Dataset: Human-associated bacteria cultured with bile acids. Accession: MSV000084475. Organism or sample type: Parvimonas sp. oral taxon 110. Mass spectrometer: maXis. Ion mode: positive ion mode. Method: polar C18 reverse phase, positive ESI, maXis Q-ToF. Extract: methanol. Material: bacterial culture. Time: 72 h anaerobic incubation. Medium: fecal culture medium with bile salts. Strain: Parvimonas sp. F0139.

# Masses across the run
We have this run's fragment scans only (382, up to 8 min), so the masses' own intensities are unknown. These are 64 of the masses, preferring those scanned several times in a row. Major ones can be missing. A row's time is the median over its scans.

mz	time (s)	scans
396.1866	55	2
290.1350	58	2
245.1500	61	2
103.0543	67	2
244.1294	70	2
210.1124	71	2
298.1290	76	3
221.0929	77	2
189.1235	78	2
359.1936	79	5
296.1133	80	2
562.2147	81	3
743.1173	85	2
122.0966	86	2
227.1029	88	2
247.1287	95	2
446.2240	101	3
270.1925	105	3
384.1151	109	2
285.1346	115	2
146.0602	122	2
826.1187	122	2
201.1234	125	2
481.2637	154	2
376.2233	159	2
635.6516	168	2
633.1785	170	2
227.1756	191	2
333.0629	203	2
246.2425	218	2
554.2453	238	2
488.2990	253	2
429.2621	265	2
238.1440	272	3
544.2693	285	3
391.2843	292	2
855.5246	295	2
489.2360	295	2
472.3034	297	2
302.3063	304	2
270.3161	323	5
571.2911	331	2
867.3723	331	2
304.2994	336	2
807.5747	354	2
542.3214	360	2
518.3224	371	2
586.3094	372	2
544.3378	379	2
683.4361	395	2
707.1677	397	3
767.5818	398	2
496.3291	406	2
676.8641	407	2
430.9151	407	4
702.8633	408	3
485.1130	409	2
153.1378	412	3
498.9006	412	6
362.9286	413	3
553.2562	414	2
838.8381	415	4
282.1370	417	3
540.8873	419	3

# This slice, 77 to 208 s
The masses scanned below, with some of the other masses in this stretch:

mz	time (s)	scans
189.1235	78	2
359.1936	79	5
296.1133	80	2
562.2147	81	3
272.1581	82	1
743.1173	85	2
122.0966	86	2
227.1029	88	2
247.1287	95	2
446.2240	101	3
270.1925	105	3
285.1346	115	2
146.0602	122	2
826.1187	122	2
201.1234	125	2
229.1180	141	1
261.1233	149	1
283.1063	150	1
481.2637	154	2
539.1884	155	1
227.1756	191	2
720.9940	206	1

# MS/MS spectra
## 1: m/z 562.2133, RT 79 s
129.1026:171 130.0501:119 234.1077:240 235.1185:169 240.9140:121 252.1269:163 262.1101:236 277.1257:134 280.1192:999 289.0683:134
Tentative composition C24H36NO14+. A better scan would help confirm this. Confidence 0.72.
Peaks: 130.0501 C5H8NO3+; 235.1185 C10H19O6+; 280.1192 C14H18NO5+

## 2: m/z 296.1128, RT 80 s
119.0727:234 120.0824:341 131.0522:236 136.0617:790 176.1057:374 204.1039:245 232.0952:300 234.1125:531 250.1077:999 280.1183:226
Tentative composition C14H18NO6+. Confidence 0.60.
Peaks: 119.0727 C8H9N+•; 136.0617 C4H10NO4+; 234.1125 C13H16NO3+ loss of CH2O3; 250.1077 C13H16NO4+ loss of CH2O2

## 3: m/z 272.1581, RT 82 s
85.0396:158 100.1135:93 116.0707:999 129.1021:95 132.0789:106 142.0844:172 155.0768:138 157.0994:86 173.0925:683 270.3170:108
Small ions: 116.0707 C5H10NO2+.

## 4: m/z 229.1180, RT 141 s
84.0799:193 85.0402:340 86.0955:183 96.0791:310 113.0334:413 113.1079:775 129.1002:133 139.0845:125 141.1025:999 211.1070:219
Ion formula C10H17N2O4+; adduct and structure open. A better scan would help confirm this. Confidence 0.93.
Peaks: 85.0402 C3H5N2O+; 113.1079 C6H13N2+; 141.1025 C7H13N2O+ loss of C3H4O3; 211.1070 C10H15N2O3+ loss of H2O
Structure candidates for C10H16N2O4 [M+H]+, most likely first: 3-(3,6-dioxo-5-propan-2-ylpiperazin-2-yl)propanoic acid, CC(C)C1NC(=O)C(CCC(=O)O)NC1=O 0.15; Pyroglutamylvaline, CC(C)C(NC(=O)C1CCC(=O)N1)C(=O)O 0.11; something else 0.74

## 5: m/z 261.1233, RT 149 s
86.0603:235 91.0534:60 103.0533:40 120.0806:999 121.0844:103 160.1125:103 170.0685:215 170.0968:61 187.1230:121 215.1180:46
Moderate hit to cyclo(-L-Phe-D-6-Hyp), O=C1C(Cc2ccccc2)NC(=O)C2(O)CCCN12; C14H16N2O3 as [M+H]+. The formula is firmer than the structure. The spectrum does not separate it from cyclo(Phe-4-Hyp) (O=C1NC(Cc2ccccc2)C(=O)N2CC(O)CC12).
Peaks: 86.0603 C4H8NO+; 120.0806 C8H10N+; 160.1125 C11H14N+; 170.0968 C12H12N+ loss of C2H5NO3; 187.1230 C12H15N2+ loss of C2H2O3; 215.1180 C13H15N2O+ loss of CH2O2

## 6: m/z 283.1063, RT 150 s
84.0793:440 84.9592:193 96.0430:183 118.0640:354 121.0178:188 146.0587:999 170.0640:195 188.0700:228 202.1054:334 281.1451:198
Comes out with scan 5, and together they fit one molecule, C14H16N2O3, as [M+H]+ there and [M+Na]+ here. That would make the ion C14H16N2NaO3+.

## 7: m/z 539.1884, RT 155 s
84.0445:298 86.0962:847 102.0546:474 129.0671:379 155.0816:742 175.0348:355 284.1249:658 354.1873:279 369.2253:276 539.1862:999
Small ions: 102.0546 C4H8NO2+, 86.0962 C5H12N+, 84.0445 C4H6NO+. Possible markers: 86.0962 (leucine or isoleucine immonium), 84.0445 (glutamate or glutamine fragment).

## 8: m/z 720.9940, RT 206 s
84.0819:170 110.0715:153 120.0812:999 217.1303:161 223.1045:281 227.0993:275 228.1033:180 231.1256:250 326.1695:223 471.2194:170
Small ions: 120.0812 C8H10N+, 84.0819 C5H10N+. Possible markers: 120.0812 (phenylalanine immonium), 84.0819 (lysine or pipecolate immonium).

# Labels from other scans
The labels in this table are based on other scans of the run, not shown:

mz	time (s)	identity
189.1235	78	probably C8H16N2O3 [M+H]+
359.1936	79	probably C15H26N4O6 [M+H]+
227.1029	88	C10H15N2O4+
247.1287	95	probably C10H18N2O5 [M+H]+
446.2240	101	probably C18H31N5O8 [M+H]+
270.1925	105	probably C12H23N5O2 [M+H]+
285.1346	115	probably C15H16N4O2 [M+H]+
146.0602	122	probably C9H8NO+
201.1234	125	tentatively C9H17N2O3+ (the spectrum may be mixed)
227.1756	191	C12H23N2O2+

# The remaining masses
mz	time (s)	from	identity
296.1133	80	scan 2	tentatively C14H18NO6+
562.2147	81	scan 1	tentatively C24H36NO14+
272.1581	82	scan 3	not assigned
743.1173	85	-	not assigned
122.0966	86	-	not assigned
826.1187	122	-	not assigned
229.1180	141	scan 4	probably C10H17N2O4+
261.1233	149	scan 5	tentatively cyclo(-L-Phe-D-6-Hyp) or an isomer, C14H16N2O3 [M+H]+
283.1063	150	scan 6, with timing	probably [M+Na]+ of the molecule that gives 261.1233 (tentatively cyclo(-L-Phe-D-6-Hyp) or an isomer)
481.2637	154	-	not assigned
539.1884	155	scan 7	not assigned
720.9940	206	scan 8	not assigned

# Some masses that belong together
- At 149 s, 2 masses probably come from one molecule, tentatively cyclo(-L-Phe-D-6-Hyp) or an isomer (C14H16N2O3): 261.1233 [M+H]+ and 283.1063 [M+Na]+.